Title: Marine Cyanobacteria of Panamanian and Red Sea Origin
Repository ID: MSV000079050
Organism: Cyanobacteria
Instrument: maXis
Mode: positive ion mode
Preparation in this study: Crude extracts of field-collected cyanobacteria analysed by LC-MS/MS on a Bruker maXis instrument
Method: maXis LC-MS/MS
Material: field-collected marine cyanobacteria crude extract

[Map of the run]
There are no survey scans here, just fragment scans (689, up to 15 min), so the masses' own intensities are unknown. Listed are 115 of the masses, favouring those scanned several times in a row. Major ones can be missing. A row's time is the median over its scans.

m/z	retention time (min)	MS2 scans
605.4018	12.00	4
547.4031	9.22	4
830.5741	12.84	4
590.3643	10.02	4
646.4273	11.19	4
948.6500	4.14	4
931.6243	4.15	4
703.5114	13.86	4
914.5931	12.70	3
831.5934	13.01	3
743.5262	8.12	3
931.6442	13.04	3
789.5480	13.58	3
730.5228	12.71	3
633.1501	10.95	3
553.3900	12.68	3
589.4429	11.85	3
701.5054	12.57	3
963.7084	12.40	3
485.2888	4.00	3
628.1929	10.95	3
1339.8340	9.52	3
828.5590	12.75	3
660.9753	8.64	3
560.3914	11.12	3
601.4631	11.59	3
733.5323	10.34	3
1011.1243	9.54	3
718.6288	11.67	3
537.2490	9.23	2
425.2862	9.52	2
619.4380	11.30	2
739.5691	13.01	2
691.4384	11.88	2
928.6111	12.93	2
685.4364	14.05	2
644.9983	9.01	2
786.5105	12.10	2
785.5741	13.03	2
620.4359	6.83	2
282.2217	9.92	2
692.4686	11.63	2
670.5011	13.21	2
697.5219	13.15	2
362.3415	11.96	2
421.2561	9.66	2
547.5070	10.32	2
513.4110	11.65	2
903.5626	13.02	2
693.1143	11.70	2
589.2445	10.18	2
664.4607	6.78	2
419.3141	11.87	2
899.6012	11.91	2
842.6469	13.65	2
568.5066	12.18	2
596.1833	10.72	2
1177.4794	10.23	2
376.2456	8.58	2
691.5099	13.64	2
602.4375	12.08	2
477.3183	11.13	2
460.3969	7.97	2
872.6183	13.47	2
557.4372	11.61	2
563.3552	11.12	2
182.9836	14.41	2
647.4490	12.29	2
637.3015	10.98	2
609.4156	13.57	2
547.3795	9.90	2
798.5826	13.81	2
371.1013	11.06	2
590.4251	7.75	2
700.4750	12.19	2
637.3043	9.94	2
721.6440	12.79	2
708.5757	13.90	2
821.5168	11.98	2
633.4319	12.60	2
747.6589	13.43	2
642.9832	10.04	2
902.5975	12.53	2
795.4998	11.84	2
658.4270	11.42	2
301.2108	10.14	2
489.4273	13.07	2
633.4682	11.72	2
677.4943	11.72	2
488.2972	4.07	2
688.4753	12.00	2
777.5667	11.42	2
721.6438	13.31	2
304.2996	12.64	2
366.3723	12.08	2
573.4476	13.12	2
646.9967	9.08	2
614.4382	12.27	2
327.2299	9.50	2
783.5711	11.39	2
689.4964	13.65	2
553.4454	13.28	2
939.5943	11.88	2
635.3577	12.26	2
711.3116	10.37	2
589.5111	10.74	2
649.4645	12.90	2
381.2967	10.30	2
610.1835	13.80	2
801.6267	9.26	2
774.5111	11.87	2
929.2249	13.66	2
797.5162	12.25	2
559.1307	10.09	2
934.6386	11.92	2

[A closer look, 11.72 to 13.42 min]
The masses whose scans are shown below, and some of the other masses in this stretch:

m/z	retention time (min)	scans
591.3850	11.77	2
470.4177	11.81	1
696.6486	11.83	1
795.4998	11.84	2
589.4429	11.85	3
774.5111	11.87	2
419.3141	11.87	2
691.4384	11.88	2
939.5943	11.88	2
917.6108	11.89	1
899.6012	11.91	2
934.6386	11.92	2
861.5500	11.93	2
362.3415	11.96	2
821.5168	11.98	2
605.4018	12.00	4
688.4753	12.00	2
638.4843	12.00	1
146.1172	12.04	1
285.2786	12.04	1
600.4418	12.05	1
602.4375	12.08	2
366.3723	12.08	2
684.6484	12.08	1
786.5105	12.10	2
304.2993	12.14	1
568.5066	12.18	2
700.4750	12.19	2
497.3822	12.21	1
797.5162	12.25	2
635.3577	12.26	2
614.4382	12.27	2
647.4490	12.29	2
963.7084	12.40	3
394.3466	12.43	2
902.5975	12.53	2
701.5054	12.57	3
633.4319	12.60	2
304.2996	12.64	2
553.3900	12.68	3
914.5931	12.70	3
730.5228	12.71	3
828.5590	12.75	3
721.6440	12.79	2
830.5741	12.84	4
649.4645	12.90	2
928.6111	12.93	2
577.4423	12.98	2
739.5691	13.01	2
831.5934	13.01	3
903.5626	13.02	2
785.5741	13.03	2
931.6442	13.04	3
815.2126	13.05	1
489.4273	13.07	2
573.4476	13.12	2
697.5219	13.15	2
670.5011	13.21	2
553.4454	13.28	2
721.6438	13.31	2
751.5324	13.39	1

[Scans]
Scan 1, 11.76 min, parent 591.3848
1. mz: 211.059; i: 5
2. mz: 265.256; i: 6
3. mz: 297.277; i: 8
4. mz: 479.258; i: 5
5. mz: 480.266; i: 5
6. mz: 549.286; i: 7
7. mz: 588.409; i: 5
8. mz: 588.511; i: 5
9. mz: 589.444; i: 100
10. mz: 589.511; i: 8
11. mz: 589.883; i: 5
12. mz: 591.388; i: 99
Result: Ion formula probably C32H56NaO8+. A better scan would help confirm this.

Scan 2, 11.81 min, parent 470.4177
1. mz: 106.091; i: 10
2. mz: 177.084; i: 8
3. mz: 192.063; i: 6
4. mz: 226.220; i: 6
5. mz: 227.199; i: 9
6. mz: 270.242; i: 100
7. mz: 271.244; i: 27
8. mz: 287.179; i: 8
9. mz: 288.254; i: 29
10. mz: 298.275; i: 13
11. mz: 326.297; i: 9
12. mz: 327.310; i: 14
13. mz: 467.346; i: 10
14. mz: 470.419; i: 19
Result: [M+H]+ of C28H55NO4; a weak lead is 2-[dodecanoyl(2-hydroxyethyl)amino]ethyl dodecanoate, CCCCCCCCCCCC(=O)OCCN(CCO)C(=O)CCCCCCCCCCC or something close to it. Likely class: Fatty Acyls.

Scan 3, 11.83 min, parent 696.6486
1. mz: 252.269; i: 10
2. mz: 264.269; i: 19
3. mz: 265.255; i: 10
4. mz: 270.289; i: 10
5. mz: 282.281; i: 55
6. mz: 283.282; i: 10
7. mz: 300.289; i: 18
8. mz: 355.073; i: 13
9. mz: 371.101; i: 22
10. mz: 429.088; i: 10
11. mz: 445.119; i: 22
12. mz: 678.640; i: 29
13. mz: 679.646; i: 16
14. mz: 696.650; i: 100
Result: Fragments: 678.640 C43H84NO4+, 282.281 C18H36NO+, 264.269 C18H34N+. Probably Cer 43:1;O4, C43H85NO5, as [M+H]+.

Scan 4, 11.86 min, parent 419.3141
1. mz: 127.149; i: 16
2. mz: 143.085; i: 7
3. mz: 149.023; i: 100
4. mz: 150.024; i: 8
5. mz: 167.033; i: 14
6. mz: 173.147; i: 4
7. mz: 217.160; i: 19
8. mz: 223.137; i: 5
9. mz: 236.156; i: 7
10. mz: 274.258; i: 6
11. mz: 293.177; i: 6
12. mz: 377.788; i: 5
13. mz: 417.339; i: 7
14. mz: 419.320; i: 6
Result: Fragments: 217.160 C15H21O+, 149.023 C8H5O3+. Ion formula probably C26H43O4+. Likely class: Benzene and substituted derivatives.
Structure candidates for C26H42O4 [M+H]+, most likely first: Diisononyl phthalate, CC(C)CCCCCCOC(=O)c1ccccc1C(=O)OCCCCCCC(C)C 0.09 | Bis(3,5,5-trimethylhexyl) phthalate, CC(CCOC(=O)c1ccccc1C(=O)OCCC(C)CC(C)(C)C)CC(C)(C)C 0.04 | Dinonyl phthalate, CCCCCCCCCOC(=O)c1ccccc1C(=O)OCCCCCCCCC 0.04 | something else 0.83

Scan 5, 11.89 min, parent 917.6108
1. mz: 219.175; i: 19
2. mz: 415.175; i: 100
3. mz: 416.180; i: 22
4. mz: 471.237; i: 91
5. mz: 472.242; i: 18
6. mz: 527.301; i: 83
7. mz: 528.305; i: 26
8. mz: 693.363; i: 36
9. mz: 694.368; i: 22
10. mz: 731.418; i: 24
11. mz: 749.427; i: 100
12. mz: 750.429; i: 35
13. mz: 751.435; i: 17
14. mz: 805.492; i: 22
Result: Tentatively CC(C)(C)c1cc(CCC(=O)OCC(CO)(COC(=O)CCc2cc(C(C)(C)C)c(O)c(C(C)(C)C)c2)COC(=O)CCc2cc(C(C)(C)C)c(O)c(C(C)(C)C)c2)cc(C(C)(C)C)c1O (C56H84O10, [M+H]+).
Structure candidates for C56H84O10 [M+H]+, most likely first: CC(C)(C)c1cc(CCC(=O)OCC(CO)(COC(=O)CCc2cc(C(C)(C)C)c(O)c(C(C)(C)C)c2)COC(=O)CCc2cc(C(C)(C)C)c(O)c(C(C)(C)C)c2)cc(C(C)(C)C)c1O 0.66 | something else 0.34

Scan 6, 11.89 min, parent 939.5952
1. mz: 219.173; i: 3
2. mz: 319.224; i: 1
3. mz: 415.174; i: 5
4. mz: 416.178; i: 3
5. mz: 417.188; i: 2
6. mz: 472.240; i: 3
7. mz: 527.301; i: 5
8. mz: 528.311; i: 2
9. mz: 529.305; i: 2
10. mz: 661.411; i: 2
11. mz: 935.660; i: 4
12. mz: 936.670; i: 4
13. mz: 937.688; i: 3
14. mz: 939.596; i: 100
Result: Appears at about the same time as scan 5, and the two masses fit one molecule, C56H84O10, as [M+H]+ there and [M+Na]+ here. [M+Na]+ of C56H84O10; a weak lead is CC(C)(C)c1cc(CCC(=O)OCC(CO)(COC(=O)CCc2cc(C(C)(C)C)c(O)c(C(C)(C)C)c2)COC(=O)CCc2cc(C(C)(C)C)c(O)c(C(C)(C)C)c2)cc(C(C)(C)C)c1O or something close to it. A better scan would help confirm this.
Structure candidates for C56H84O10 [M+Na]+, most likely first: CC(C)(C)c1cc(CCC(=O)OCC(CO)(COC(=O)CCc2cc(C(C)(C)C)c(O)c(C(C)(C)C)c2)COC(=O)CCc2cc(C(C)(C)C)c(O)c(C(C)(C)C)c2)cc(C(C)(C)C)c1O 0.31 | COCC(COC(=O)CCc1cc(C(C)C)c(O)c(C(C)(C)C)c1)(COC(=O)CCc1cc(C(C)(C)C)c(O)c(C(C)(C)C)c1)COC(=O)CCc1cc(C(C)(C)C)c(O)c(C(C)(C)C)c1 0.05 | something else 0.64

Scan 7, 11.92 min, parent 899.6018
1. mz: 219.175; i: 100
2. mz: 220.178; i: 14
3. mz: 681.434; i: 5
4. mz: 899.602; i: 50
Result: Comes out with scan 5, and together they fit one molecule, C56H84O10, as [M+H]+ there and [M+H-H2O]+ here. So this ion is probably C56H83O9+.
Structure candidates for C56H84O10 [M+H-H2O]+, most likely first: CC(C)(C)c1cc(CCC(=O)OCC(CO)(COC(=O)CCc2cc(C(C)(C)C)c(O)c(C(C)(C)C)c2)COC(=O)CCc2cc(C(C)(C)C)c(O)c(C(C)(C)C)c2)cc(C(C)(C)C)c1O 0.32 | something else 0.68

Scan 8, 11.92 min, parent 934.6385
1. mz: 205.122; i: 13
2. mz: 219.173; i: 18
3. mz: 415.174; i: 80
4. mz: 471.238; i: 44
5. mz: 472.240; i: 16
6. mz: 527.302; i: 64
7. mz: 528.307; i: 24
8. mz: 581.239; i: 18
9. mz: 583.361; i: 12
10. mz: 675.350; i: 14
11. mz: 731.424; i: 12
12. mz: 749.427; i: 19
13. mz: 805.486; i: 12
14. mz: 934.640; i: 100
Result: Appears at about the same time as scan 5, and the two masses fit one molecule, C56H84O10, as [M+H]+ there and [M+NH4]+ here. That would make the ion C56H88NO10+.

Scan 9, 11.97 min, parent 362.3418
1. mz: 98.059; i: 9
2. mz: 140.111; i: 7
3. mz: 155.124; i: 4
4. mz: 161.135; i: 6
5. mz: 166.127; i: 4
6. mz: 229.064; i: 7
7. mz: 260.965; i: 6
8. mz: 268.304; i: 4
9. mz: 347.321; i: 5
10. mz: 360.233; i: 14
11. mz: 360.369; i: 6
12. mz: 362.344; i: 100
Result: Ion formula probably C22H45NNaO+. This ion alone may not settle the call.

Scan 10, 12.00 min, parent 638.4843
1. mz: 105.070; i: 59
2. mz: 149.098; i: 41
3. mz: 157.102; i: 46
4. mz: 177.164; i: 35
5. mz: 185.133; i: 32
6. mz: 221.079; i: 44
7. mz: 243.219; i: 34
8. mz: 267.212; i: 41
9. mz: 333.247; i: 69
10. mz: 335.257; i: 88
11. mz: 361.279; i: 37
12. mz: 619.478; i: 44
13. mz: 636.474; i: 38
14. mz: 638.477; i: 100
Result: Ion formula probably C41H65O5+.

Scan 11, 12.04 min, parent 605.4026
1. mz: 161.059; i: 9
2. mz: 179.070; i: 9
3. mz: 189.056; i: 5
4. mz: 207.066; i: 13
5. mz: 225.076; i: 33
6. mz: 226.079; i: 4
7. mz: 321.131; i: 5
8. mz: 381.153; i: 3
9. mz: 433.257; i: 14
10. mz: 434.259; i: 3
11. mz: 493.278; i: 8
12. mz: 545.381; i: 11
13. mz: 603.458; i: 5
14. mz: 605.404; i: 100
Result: Ion formula probably C33H58NaO8+.

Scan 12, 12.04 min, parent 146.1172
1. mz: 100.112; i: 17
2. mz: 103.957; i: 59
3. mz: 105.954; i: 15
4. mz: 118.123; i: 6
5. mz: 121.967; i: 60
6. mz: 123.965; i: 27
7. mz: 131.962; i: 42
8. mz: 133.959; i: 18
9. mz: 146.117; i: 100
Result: Reads as inorganic or metal-containing ion.

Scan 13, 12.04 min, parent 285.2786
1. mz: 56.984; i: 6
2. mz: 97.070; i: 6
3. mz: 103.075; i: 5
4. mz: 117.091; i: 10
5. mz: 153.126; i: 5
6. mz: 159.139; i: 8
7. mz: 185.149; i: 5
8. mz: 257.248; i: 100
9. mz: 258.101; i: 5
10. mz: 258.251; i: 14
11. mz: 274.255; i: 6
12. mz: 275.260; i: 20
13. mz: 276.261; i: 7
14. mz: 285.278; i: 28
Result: [M+H]+ of C18H36O2; probably ethyl hexadecanoate, CCCCCCCCCCCCCCCC(=O)OCC or a near isomer. Likely class: Fatty Acyls.

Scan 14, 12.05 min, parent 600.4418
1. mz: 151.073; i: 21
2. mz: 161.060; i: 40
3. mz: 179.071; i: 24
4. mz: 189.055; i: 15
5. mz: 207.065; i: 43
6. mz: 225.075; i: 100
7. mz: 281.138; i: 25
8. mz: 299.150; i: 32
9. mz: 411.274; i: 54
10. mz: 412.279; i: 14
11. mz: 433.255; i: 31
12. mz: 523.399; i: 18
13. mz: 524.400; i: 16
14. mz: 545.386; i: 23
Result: Ion formula probably C33H62NO8+. This ion alone may not settle the call.

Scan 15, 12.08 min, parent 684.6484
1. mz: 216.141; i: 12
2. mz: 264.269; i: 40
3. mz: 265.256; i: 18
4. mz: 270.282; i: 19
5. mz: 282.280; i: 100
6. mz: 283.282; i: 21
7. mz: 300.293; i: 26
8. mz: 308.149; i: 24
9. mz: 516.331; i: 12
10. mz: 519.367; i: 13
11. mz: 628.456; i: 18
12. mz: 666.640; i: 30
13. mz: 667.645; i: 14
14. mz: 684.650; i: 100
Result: Tentatively the lipid Cer 42:0;O4 (C42H85NO5, [M+H]+).

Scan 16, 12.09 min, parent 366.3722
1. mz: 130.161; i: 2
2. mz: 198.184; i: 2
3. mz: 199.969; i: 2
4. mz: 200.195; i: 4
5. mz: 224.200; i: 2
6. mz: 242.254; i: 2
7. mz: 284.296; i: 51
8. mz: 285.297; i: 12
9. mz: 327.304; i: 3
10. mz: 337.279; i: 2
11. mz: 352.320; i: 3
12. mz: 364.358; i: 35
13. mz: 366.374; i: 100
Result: [M+H]+ of C24H47NO; a weak lead is N-cyclohexyloctadecanamide, CCCCCCCCCCCCCCCCCC(=O)NC1CCCCC1 or something close to it. Likely class: Fatty Acyls.

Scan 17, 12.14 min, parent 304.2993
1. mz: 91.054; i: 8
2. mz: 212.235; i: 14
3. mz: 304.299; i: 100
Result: [M]+ of C21H38N; a weak lead is Benzododecinium, CCCCCCCCCCCC[N+](C)(C)Cc1ccccc1 or something close to it. Likely class: Benzene and substituted derivatives.

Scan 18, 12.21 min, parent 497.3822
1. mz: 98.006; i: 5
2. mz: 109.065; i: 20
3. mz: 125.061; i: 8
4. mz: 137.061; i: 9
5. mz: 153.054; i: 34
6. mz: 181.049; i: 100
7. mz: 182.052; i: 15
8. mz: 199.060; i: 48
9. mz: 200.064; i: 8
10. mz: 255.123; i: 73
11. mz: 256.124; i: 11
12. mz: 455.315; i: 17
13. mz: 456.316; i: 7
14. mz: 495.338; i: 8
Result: Ion C29H53O6+, likely [M+H]+ of C29H52O6; structure open.

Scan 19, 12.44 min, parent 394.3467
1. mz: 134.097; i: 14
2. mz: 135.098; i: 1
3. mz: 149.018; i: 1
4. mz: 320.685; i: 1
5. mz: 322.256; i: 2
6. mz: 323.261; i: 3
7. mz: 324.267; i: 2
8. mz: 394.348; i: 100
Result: Peaks explained: 324.267 C23H34N+, 322.256 C23H32N+, 134.097 C9H12N+. [M+H]+ of C28H43N, probably DODPA, CC(C)(C)CC(C)(C)c1ccc(Nc2ccc(C(C)(C)CC(C)(C)C)cc2)cc1. Likely class: Benzene and substituted derivatives.
Structure candidates for C28H43N [M+H]+, most likely first: DODPA, CC(C)(C)CC(C)(C)c1ccc(Nc2ccc(C(C)(C)CC(C)(C)C)cc2)cc1 0.70 | CCCCCC(C)(C)c1ccc(Nc2ccc(C(C)(C)CCCCC)cc2)cc1 0.12 | CCC(C)(C)C(C)(C)c1ccc(Nc2ccc(C(C)(C)C(C)(C)CC)cc2)cc1 0.04 | something else 0.14

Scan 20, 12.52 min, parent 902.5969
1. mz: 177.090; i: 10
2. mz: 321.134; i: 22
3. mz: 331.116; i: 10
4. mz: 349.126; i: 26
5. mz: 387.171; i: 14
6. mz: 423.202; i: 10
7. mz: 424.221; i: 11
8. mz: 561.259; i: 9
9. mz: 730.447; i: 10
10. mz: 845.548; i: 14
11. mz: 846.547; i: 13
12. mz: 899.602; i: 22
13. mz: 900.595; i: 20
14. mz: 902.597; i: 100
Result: Ion formula probably C56H77N4O6+. The selected precursor is its M+1 isotope peak.

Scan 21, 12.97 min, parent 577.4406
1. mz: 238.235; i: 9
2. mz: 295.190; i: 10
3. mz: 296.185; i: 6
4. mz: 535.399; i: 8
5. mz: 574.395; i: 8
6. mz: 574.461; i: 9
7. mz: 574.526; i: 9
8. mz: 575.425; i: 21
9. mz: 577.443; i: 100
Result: Ion formula probably C35H61O6+. A better scan would help confirm this.

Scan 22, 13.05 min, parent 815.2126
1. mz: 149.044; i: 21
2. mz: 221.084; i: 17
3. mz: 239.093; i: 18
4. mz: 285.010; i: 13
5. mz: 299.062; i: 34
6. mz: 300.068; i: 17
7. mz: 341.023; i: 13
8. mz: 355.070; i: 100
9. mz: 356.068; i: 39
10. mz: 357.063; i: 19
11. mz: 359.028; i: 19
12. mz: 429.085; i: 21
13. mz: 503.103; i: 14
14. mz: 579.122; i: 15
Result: Reads as siloxane background ion.

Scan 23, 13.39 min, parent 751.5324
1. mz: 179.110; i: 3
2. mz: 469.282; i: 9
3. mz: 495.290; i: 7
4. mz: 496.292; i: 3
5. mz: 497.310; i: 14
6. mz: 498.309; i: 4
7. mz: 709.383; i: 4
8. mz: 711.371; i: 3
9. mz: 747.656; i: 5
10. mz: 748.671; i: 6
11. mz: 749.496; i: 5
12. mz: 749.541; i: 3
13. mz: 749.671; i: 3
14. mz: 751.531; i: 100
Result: Ion formula probably C41H77NaO8P+. This ion alone may not settle the call.

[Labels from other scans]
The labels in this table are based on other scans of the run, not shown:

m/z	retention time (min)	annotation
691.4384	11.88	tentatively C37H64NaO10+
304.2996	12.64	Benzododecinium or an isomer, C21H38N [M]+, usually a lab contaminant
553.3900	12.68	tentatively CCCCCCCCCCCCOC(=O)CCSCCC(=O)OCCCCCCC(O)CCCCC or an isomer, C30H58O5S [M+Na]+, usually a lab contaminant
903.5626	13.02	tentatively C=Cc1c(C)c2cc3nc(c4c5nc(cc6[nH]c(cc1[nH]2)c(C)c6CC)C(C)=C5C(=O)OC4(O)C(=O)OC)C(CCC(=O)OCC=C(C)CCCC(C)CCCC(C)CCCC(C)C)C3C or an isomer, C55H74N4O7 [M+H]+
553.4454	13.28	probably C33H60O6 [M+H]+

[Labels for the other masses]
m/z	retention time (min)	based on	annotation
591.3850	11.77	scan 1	tentatively C32H56NaO8+
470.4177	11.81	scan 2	tentatively 2-[dodecanoyl(2-hydroxyethyl)amino]ethyl dodecanoate or an isomer, C28H55NO4 [M+H]+, usually a lab contaminant
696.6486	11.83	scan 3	likely Cer 43:1;O4, C43H85NO5 [M+H]+
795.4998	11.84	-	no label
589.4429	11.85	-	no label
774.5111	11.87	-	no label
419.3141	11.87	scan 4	tentatively C26H43O4+
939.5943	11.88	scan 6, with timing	probably [M+Na]+ of the molecule that gives 917.6108 (C56H84O10), usually a lab contaminant
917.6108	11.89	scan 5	tentatively CC(C)(C)c1cc(CCC(=O)OCC(CO)(COC(=O)CCc2cc(C(C)(C)C)c(O)c(C(C)(C)C)c2)COC(=O)CCc2cc(C(C)(C)C)c(O)c(C(C)(C)C)c2)cc(C(C)(C)C)c1O, C56H84O10 [M+H]+, usually a lab contaminant
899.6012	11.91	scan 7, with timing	probably [M+H-H2O]+ of the molecule that gives 917.6108 (C56H84O10), usually a lab contaminant
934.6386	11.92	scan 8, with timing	probably [M+NH4]+ of the molecule that gives 917.6108 (C56H84O10), usually a lab contaminant
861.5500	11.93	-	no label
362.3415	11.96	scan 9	tentatively C22H45NNaO+
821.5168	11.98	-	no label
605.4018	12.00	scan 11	tentatively C33H58NaO8+
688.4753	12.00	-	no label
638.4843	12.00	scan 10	perhaps an isotope peak of C41H65O5+
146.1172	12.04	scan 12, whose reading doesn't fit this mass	no label
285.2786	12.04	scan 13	likely ethyl hexadecanoate or an isomer, C18H36O2 [M+H]+
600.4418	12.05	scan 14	tentatively C33H62NO8+
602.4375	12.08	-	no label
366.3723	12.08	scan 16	tentatively N-cyclohexyloctadecanamide or an isomer, C24H47NO [M+H]+, usually a lab contaminant
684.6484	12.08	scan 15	tentatively Cer 42:0;O4, C42H85NO5 [M+H]+
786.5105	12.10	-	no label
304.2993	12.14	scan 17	tentatively Benzododecinium or an isomer, C21H38N [M]+, usually a lab contaminant
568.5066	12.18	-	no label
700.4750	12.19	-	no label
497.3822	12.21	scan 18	probably C29H52O6 [M+H]+
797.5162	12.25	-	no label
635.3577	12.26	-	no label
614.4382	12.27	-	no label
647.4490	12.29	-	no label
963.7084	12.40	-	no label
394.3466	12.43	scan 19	likely DODPA, C28H43N [M+H]+, usually a lab contaminant
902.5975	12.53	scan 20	perhaps an isotope peak of C56H77N4O6+
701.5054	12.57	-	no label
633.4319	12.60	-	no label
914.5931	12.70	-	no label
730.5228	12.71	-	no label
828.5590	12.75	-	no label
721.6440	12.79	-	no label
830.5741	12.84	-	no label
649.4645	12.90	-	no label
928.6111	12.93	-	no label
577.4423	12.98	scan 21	tentatively C35H61O6+
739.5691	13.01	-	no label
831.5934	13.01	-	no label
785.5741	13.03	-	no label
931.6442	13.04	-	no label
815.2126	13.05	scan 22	probably a siloxane background ion
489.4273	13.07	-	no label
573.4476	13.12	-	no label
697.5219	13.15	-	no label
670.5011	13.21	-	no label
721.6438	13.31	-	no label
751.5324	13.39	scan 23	tentatively C41H77NaO8P+

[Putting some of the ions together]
- At 11.89 min, 4 masses probably come from one molecule, tentatively CC(C)(C)c1cc(CCC(=O)OCC(CO)(COC(=O)CCc2cc(C(C)(C)C)c(O)c(C(C)(C)C)c2)COC(=O)CCc2cc(C(C)(C)C)c(O)c(C(C)(C)C)c2)cc(C(C)(C)C)c1O (C56H84O10), usually a lab contaminant: 917.6108 [M+H]+, 939.5943 [M+Na]+, 934.6386 [M+NH4]+ and 899.6012 [M+H-H2O]+.